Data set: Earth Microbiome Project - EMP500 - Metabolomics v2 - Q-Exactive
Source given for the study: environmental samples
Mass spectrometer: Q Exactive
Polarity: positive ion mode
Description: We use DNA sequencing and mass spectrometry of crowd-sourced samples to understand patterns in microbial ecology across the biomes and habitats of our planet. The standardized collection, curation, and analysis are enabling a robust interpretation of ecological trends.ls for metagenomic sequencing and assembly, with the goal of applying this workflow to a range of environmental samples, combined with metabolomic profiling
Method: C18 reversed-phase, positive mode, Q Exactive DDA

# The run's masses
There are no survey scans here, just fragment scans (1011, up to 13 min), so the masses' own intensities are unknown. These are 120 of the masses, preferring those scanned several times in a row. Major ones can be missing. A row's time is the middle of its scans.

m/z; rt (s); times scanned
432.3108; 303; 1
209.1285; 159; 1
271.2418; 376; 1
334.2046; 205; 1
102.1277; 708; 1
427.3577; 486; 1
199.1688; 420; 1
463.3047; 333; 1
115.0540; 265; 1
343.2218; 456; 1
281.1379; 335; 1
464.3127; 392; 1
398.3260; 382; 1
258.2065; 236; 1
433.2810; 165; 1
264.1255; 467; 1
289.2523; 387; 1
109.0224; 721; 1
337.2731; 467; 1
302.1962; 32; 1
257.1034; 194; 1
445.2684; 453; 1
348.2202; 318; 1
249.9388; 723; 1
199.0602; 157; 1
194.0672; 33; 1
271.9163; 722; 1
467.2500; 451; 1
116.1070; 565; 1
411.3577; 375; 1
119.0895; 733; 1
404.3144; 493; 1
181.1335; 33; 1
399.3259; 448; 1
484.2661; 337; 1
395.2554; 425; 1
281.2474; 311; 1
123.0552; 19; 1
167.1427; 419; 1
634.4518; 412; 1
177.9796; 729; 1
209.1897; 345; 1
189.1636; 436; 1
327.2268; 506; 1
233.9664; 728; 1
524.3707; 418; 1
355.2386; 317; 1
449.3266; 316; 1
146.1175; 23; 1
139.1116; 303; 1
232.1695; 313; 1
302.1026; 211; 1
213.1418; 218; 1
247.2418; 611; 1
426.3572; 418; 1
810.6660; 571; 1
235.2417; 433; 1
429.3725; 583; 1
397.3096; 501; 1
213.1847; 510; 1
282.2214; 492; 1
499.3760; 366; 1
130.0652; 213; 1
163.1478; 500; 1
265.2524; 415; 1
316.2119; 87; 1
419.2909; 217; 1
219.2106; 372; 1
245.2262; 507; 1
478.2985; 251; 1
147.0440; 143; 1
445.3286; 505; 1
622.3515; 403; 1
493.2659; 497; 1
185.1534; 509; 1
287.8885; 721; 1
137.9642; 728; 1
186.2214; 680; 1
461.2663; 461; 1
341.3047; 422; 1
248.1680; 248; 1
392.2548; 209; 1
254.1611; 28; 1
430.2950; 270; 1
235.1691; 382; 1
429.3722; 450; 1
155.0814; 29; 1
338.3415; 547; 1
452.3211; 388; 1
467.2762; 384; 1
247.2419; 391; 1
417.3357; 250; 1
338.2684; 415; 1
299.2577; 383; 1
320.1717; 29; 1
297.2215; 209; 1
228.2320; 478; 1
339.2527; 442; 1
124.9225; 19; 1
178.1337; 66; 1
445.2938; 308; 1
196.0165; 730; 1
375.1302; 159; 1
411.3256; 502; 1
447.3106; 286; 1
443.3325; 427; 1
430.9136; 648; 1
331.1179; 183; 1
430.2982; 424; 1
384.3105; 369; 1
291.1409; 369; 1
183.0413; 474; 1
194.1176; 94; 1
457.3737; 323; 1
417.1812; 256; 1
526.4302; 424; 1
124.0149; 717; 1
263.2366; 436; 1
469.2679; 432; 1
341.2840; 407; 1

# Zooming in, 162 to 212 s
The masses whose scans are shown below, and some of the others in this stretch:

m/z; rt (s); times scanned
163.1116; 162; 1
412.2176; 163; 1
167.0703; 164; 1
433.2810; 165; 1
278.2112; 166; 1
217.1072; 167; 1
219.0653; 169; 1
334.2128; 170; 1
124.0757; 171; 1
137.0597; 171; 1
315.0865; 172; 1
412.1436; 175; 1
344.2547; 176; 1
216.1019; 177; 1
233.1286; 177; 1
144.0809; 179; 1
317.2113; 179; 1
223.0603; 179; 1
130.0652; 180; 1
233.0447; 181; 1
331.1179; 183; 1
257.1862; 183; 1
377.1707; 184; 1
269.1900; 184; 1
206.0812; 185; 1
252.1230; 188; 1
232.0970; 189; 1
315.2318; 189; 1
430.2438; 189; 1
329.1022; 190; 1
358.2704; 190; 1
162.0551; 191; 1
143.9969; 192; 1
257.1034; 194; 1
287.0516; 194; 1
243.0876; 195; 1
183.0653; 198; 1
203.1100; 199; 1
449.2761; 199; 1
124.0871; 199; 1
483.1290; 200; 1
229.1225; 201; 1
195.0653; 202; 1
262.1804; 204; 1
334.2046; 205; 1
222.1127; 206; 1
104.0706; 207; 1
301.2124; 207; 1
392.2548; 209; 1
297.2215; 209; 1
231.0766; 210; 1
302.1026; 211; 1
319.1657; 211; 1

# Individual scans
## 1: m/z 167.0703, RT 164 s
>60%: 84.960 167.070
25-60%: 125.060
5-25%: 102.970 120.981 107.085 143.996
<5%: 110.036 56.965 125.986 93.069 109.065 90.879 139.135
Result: C9H11O3+; most likely C9H10O3 as [M+H]+. No structure assigned. Some main peaks are unassigned, so the spectrum may be mixed.

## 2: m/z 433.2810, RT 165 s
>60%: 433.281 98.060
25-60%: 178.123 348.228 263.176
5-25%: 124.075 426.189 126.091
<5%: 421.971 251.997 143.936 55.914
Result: Tentatively O=C1CCCN1CCC(CC(CCN1CCCC1=O)N1CCCC1=O)N1CCCC1=O (C23H36N4O4, [M+H]+).
Ranked candidates for C23H36N4O4 [M+H]+: O=C1CCCN1CCC(CC(CCN1CCCC1=O)N1CCCC1=O)N1CCCC1=O, p=70%; other, p=30%
Assigned peaks: m/z 98.060 C5H8NO+; m/z 124.075 C7H10NO+; m/z 126.091 C7H12NO+; m/z 178.123 C11H16NO+; m/z 263.176 C15H23N2O2+; m/z 348.228 C19H30N3O3+; m/z 433.281 C23H37N4O4+ precursor

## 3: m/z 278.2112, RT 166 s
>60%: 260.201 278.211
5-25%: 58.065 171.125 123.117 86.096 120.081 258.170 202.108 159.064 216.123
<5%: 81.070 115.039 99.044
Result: C17H28NO2+; most likely C17H27NO2 as [M+H]+. No structure assigned.
Ranked candidates for C17H27NO2 [M+H]+: CC1CC(O)C23CC4CN(C)CCC4C2C(=O)CC3C1, p=10%; CC1CC2CC(=O)C3CCCN4CCCCC23C4(O)C1, p=3%; other, p=87%
Assigned peaks: m/z 58.065 C3H8N+; m/z 81.070 C6H9+; m/z 86.096 C5H12N+; m/z 120.081 C8H10N+; m/z 123.117 C9H15+; m/z 260.201 C17H26NO+; m/z 278.211 C17H28NO2+ precursor

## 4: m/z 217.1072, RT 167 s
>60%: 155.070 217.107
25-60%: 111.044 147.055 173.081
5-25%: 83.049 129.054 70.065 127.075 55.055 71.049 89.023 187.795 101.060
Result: Tentatively Lactone G (AA-DEG), O=C1CCCCC(=O)OCCOCCO1 (C10H16O5, [M+H]+).
Ranked candidates for C10H16O5 [M+H]+: Lactone G (AA-DEG), O=C1CCCCC(=O)OCCOCCO1, p=59%; other, p=41%
Assigned peaks: m/z 55.055 C4H7+; m/z 71.049 C4H7O+; m/z 83.049 C5H7O+; m/z 89.023 C3H5O3+; m/z 101.060 C5H9O2+; m/z 111.044 C6H7O2+; m/z 127.075 C7H11O2+; m/z 129.054 C6H9O3+; m/z 155.070 C8H11O3+; m/z 173.081 C8H13O4+; m/z 217.107 C10H17O5+ precursor

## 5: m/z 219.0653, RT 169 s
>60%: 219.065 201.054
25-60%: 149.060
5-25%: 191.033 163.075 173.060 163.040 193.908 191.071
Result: C12H11O4+; most likely C12H10O4 as [M+H]+. No structure assigned.
Assigned peaks: m/z 149.060 C9H9O2+; m/z 163.040 C9H7O3+; m/z 163.075 C10H11O2+; m/z 173.060 C11H9O2+; m/z 191.033 C10H7O4+; m/z 201.054 C12H9O3+; m/z 219.065 C12H11O4+ precursor

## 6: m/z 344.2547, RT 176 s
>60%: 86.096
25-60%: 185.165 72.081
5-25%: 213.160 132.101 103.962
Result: C17H34N3O4+; most likely C17H33N3O4 as [M+H]+. No structure assigned.
Ranked candidates for C17H33N3O4 [M+H]+: Val-Ile-Ile, CCC(C)C(NC(=O)C(NC(=O)C(N)C(C)C)C(C)CC)C(=O)O, p=6%; Val-Ile-Leu, CCC(C)C(NC(=O)C(N)C(C)C)C(=O)NC(CC(C)C)C(=O)O, p=4%; Val-Leu-Ile, CCC(C)C(NC(=O)C(CC(C)C)NC(=O)C(N)C(C)C)C(=O)O, p=3%; other, p=87%
Assigned peaks: m/z 72.081 C4H10N+; m/z 86.096 C5H12N+; m/z 132.101 C6H14NO2+; m/z 185.165 C10H21N2O+; m/z 213.160 C11H21N2O2+

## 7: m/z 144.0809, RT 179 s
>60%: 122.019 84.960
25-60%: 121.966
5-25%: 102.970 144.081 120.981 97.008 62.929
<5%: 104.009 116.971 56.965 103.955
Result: Best ion formula, uncertain: C10H10N+. May be an in-source fragment. Some main peaks are unassigned, so the spectrum may be mixed.

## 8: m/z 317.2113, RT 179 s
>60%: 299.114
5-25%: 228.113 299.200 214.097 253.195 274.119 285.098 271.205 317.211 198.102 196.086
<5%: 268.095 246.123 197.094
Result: C20H29O3+; most likely C20H28O3 as [M+H]+. No structure assigned. Some main peaks are unassigned, so the spectrum may be mixed.

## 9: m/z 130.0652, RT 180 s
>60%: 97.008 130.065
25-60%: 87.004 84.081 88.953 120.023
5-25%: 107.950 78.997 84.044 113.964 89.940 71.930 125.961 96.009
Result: Best ion formula, uncertain: C9H8N+. May be an in-source fragment. Some main peaks are unassigned, so the spectrum may be mixed.

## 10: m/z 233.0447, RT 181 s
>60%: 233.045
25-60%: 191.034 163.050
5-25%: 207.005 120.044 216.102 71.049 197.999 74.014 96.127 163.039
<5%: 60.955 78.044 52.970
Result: Best ion formula, uncertain: C12H9O5+. A better scan would help confirm this.

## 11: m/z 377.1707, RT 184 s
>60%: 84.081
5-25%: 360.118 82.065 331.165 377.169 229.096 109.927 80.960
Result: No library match. Candidate ion formulas, none certain: C19H25N2O6+, score 0.68. Top candidate: [M+H]+ of C19H24N2O6. Assuming C19H25N2O6+: assigned product ions: 331.165 C18H23N2O4+, 229.096 C13H13N2O2+, 84.081 C5H10N+, 82.065 C5H8N+. Precursor loses CH2O2 to 331.165.

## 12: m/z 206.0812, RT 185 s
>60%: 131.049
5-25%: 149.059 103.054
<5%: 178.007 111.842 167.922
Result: Ion formula C11H12NO3+; adduct and structure open.
Assigned peaks: m/z 103.054 C8H7+; m/z 131.049 C9H7O+; m/z 149.059 C9H9O2+

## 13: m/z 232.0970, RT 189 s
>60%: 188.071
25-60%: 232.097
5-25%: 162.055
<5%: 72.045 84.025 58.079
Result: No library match. Candidate ion formulas, none certain: C13H14NO3+, score 0.36.

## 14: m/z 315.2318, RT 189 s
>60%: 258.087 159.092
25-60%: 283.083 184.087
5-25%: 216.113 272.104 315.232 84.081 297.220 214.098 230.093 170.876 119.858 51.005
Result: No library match. No confident formula. Low-mass fragments fit 84.081 C5H10N+.

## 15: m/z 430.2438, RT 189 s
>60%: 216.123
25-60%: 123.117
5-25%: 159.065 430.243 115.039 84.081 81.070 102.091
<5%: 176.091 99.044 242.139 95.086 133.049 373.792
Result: Likely COC(=O)CCC(=O)OCCN1C(C)(C)CC(OC(=O)CCC(=O)OC)CC1(C)C (C21H35NO8, [M+H]+). Likely class: Carboxylic acids and derivatives.
Ranked candidates for C21H35NO8 [M+H]+: COC(=O)CCC(=O)OCCN1C(C)(C)CC(OC(=O)CCC(=O)OC)CC1(C)C, p=78%; other, p=22%
Assigned peaks: m/z 81.070 C6H9+; m/z 84.081 C5H10N+ tetrahydropyridinium (piperidine type); m/z 99.044 C5H7O2+; m/z 102.091 C5H12NO+; m/z 115.039 C5H7O3+; m/z 123.117 C9H15+; m/z 159.065 C7H11O4+; m/z 176.091 C7H14NO4+; m/z 216.123 C10H18NO4+; m/z 430.243 C21H36NO8+ precursor

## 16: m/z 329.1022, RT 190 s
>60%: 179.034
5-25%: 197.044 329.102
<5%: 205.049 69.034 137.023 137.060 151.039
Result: C18H17O6+; most likely C18H16O6 as [M+H]+. No structure assigned.
Assigned peaks: m/z 179.034 C9H7O4+; m/z 197.044 C9H9O5+; m/z 329.102 C18H17O6+ precursor

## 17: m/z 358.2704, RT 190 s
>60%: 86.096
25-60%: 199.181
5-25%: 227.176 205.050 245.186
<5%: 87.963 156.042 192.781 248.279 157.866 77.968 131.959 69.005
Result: C18H36N3O4+; most likely C18H35N3O4 as [M+H]+. No structure assigned.
Ranked candidates for C18H35N3O4 [M+H]+: Leu-leu-leu, CC(C)CC(N)C(=O)NC(CC(C)C)C(=O)NC(CC(C)C)C(=O)O, p=15%; Ile-Ile-Ile, CCC(C)C(N)C(=O)NC(C(=O)NC(C(=O)O)C(C)CC)C(C)CC, p=4%; other, p=81%
Assigned peaks: m/z 86.096 C5H12N+; m/z 199.181 C11H23N2O+; m/z 227.176 C12H23N2O2+; m/z 245.186 C12H25N2O3+

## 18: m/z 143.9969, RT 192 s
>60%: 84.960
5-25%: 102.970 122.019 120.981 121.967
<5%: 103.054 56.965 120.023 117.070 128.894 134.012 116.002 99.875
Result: Likely inorganic or metal-containing ion.

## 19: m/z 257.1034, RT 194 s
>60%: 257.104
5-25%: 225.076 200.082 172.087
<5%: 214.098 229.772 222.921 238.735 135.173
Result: Best ion formula, uncertain: C13H13N4O2+.
Assigned peaks: m/z 172.087 C10H10N3+; m/z 200.082 C11H10N3O+; m/z 214.098 C12H12N3O+; m/z 225.076 C12H9N4O+; m/z 257.104 C13H13N4O2+ precursor

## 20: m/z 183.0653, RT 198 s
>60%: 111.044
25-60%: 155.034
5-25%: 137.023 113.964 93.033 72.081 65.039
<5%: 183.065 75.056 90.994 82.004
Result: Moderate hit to Ethyl 3,4-dihydroxybenzoate, c1c(C(=O)OCC)ccc(O)c1O; C9H10O4 as [M+H]+. The formula is firmer than the structure.
Assigned peaks: m/z 65.039 C5H5+; m/z 111.044 C6H7O2+; m/z 137.023 C7H5O3+; m/z 155.034 C7H7O4+; m/z 183.065 C9H11O4+ precursor

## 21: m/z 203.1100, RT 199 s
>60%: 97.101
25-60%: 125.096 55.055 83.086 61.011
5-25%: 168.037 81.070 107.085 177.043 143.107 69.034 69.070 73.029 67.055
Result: Ion formula C10H19O2S+; adduct and structure open.
Assigned peaks: m/z 55.055 C4H7+; m/z 61.011 C2H5S+; m/z 67.055 C5H7+; m/z 69.034 C4H5O+; m/z 69.070 C5H9+; m/z 73.029 C3H5O2+; m/z 81.070 C6H9+; m/z 83.086 C6H11+; m/z 97.101 C7H13+; m/z 107.085 C8H11+; m/z 125.096 C8H13O+; m/z 143.107 C8H15O2+

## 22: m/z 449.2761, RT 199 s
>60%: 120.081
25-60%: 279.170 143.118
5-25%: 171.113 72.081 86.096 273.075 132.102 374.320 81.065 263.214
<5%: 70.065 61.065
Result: C23H37N4O5+; most likely C23H36N4O5 as [M+H]+. No structure assigned.
Assigned peaks: m/z 61.065 C3H9O+; m/z 70.065 C4H8N+; m/z 72.081 C4H10N+; m/z 86.096 C5H12N+; m/z 120.081 C8H10N+; m/z 132.102 C6H14NO2+; m/z 143.118 C7H15N2O+; m/z 171.113 C8H15N2O2+; m/z 279.170 C15H23N2O3+

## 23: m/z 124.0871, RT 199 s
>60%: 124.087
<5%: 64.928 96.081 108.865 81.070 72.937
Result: Ion formula C6H10N3+; adduct and structure open. A better scan would help confirm this.

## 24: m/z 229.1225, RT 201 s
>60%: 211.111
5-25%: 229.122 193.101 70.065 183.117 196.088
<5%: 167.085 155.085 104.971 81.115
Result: Precursor ion composition C15H17O2+; no structure assigned.
Assigned peaks: m/z 183.117 C14H15+; m/z 193.101 C15H13+; m/z 211.111 C15H15O+; m/z 229.122 C15H17O2+ precursor

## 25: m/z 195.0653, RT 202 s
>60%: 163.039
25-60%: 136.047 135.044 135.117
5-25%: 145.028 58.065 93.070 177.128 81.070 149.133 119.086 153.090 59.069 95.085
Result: C10H11O4+; most likely C10H10O4 as [M+H]+. No structure assigned.
Assigned peaks: m/z 81.070 C6H9+; m/z 93.070 C7H9+; m/z 95.085 C7H11+; m/z 135.044 C8H7O2+; m/z 145.028 C9H5O2+; m/z 163.039 C9H7O3+

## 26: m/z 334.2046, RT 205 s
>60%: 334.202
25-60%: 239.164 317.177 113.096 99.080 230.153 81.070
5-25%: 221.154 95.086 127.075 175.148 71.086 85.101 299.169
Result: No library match. Candidate ion formulas, none certain: C16H32NO4S+, score 0.89. Assuming C16H32NO4S+: assigned ions: 317.177 C16H29O4S+, 239.164 C14H23O3+, 230.153 C15H20NO+, 221.154 C14H21O2+, 175.148 C13H19+, 127.075 C7H11O2+, 113.096 C7H13O+, 99.080 C6H11O+, 95.086 C7H11+, 85.101 C6H13+, 81.070 C6H9+, 71.086 C5H11+. Precursor loses NH3 to 317.177.

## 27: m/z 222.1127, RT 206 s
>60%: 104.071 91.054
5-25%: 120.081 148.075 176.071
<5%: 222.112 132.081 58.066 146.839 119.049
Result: Likely ethyl 2-[(2-phenylacetyl)amino]acetate, CCOC(=O)CNC(=O)Cc1ccccc1 (C12H15NO3, [M+H]+).
Ranked candidates for C12H15NO3 [M+H]+: ethyl 2-[(2-phenylacetyl)amino]acetate, CCOC(=O)CNC(=O)Cc1ccccc1, p=72%; other, p=28%
Assigned peaks: m/z 91.054 C7H7+ benzyl/tropylium; m/z 104.071 C4H10NO2+; m/z 120.081 C8H10N+; m/z 148.075 C9H10NO+; m/z 176.071 C10H10NO2+; m/z 222.112 C12H16NO3+ precursor

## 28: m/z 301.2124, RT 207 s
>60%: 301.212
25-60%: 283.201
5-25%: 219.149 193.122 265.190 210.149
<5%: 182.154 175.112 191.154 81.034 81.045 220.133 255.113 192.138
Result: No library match. No confident formula. Precursor loses H2O to 283.201, 2 H2O to 265.190, C3H9NO2 to 210.149. Low-mass fragments fit 81.045 C4H5N2+, 81.034 C5H5O+.

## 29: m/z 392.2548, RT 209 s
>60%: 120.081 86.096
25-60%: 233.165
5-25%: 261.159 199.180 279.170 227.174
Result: Tentatively Leu-Leu-Phe, CC(C)CC(N)C(=O)NC(CC(C)C)C(=O)NC(Cc1ccccc1)C(=O)O or a related isomer (C21H33N3O4, [M+H]+).
Ranked candidates for C21H33N3O4 [M+H]+: Leu-Leu-Phe, CC(C)CC(N)C(=O)NC(CC(C)C)C(=O)NC(Cc1ccccc1)C(=O)O, p=21%; Ile-Leu-Phe, CCC(C)C(N)C(=O)NC(CC(C)C)C(=O)NC(Cc1ccccc1)C(=O)O, p=5%; Leu-Ile-Phe, CCC(C)C(NC(=O)C(N)CC(C)C)C(=O)NC(Cc1ccccc1)C(=O)O, p=5%; Ile-Ile-Phe, CCC(C)C(N)C(=O)NC(C(=O)NC(Cc1ccccc1)C(=O)O)C(C)CC, p=4%; other, p=65%
Assigned peaks: m/z 86.096 C5H12N+; m/z 120.081 C8H10N+; m/z 199.180 C11H23N2O+; m/z 227.174 C12H23N2O2+; m/z 233.165 C14H21N2O+; m/z 261.159 C15H21N2O2+; m/z 279.170 C15H23N2O3+

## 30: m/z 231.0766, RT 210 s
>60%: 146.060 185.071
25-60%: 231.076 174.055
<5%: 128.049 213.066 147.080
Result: C12H11N2O3+; most likely C12H10N2O3 as [M+H]+. No structure assigned.
Ranked candidates for C12H10N2O3 [M+H]+: 2-(quinoline-2-carbonylamino)acetic acid, O=C(O)CNC(=O)c1ccc2ccccc2n1, p=45%; 2-(isoquinoline-1-carbonylamino)acetic acid, O=C(O)CNC(=O)c1nccc2ccccc12 (in silico), p=8%; other, p=47%
Assigned peaks: m/z 146.060 C9H8NO+; m/z 174.055 C10H8NO2+; m/z 185.071 C11H9N2O+; m/z 231.076 C12H11N2O3+ precursor

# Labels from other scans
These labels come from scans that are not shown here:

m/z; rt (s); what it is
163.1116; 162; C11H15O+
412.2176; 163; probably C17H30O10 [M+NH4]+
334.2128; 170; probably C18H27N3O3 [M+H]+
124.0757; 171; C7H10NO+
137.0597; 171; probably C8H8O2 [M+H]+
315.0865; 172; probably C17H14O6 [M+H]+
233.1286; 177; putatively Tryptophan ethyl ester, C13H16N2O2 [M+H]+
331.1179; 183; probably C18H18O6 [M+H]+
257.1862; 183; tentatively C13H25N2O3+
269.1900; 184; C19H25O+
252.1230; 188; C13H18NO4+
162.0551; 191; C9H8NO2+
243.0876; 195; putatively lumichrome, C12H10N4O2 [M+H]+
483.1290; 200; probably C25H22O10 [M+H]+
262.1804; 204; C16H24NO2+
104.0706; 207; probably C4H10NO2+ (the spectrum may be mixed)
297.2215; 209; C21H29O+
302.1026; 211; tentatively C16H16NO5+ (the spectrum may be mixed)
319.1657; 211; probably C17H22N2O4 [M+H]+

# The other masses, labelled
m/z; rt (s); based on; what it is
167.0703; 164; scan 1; probably C9H10O3 [M+H]+ (the spectrum may be mixed)
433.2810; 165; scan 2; tentatively O=C1CCCN1CCC(CC(CCN1CCCC1=O)N1CCCC1=O)N1CCCC1=O, C23H36N4O4 [M+H]+, usually a lab contaminant
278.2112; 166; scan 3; probably C17H27NO2 [M+H]+
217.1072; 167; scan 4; tentatively Lactone G (AA-DEG), C10H16O5 [M+H]+, usually a lab contaminant
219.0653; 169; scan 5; probably C12H10O4 [M+H]+
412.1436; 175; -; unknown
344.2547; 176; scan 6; probably C17H33N3O4 [M+H]+
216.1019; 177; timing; probably [M+H-NH3]+ of the molecule that gives 233.1286 (putatively Tryptophan ethyl ester)
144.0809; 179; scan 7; tentatively C10H10N+ (the spectrum may be mixed)
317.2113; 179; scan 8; probably C20H28O3 [M+H]+ (the spectrum may be mixed)
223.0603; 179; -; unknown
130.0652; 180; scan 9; tentatively C9H8N+ (the spectrum may be mixed)
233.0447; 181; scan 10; tentatively C12H9O5+
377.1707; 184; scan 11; unknown
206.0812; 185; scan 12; C11H12NO3+
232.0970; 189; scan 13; unknown
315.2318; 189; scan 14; unknown
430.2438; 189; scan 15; likely COC(=O)CCC(=O)OCCN1C(C)(C)CC(OC(=O)CCC(=O)OC)CC1(C)C, C21H35NO8 [M+H]+, usually a lab contaminant
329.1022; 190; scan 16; probably C18H16O6 [M+H]+
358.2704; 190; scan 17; probably C18H35N3O4 [M+H]+
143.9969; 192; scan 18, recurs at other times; probably an inorganic or metal-containing ion (perhaps background, or a peak's tail)
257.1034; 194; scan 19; tentatively C13H13N4O2+
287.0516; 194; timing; probably [M+2Na-H]+ of the molecule that gives 243.0876 (putatively lumichrome)
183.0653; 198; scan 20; tentatively Ethyl 3,4-dihydroxybenzoate or an isomer, C9H10O4 [M+H]+
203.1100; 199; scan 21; C10H19O2S+
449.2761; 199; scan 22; probably C23H36N4O5 [M+H]+
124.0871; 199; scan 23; probably C6H10N3+
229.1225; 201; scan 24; C15H17O2+
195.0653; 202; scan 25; probably C10H10O4 [M+H]+
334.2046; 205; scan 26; unknown
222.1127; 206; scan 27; likely ethyl 2-[(2-phenylacetyl)amino]acetate, C12H15NO3 [M+H]+
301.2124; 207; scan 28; unknown
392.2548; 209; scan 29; tentatively Leu-Leu-Phe or an isomer, C21H33N3O4 [M+H]+
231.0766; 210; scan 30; probably C12H10N2O3 [M+H]+

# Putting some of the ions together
- At 177 s, 2 masses probably come from one molecule, putatively Tryptophan ethyl ester (C13H16N2O2): 233.1286 [M+H]+ and 216.1019 [M+H-NH3]+.
- At 195 s, 2 masses probably come from one molecule, putatively lumichrome (C12H10N4O2): 243.0876 [M+H]+ and 287.0516 [M+2Na-H]+.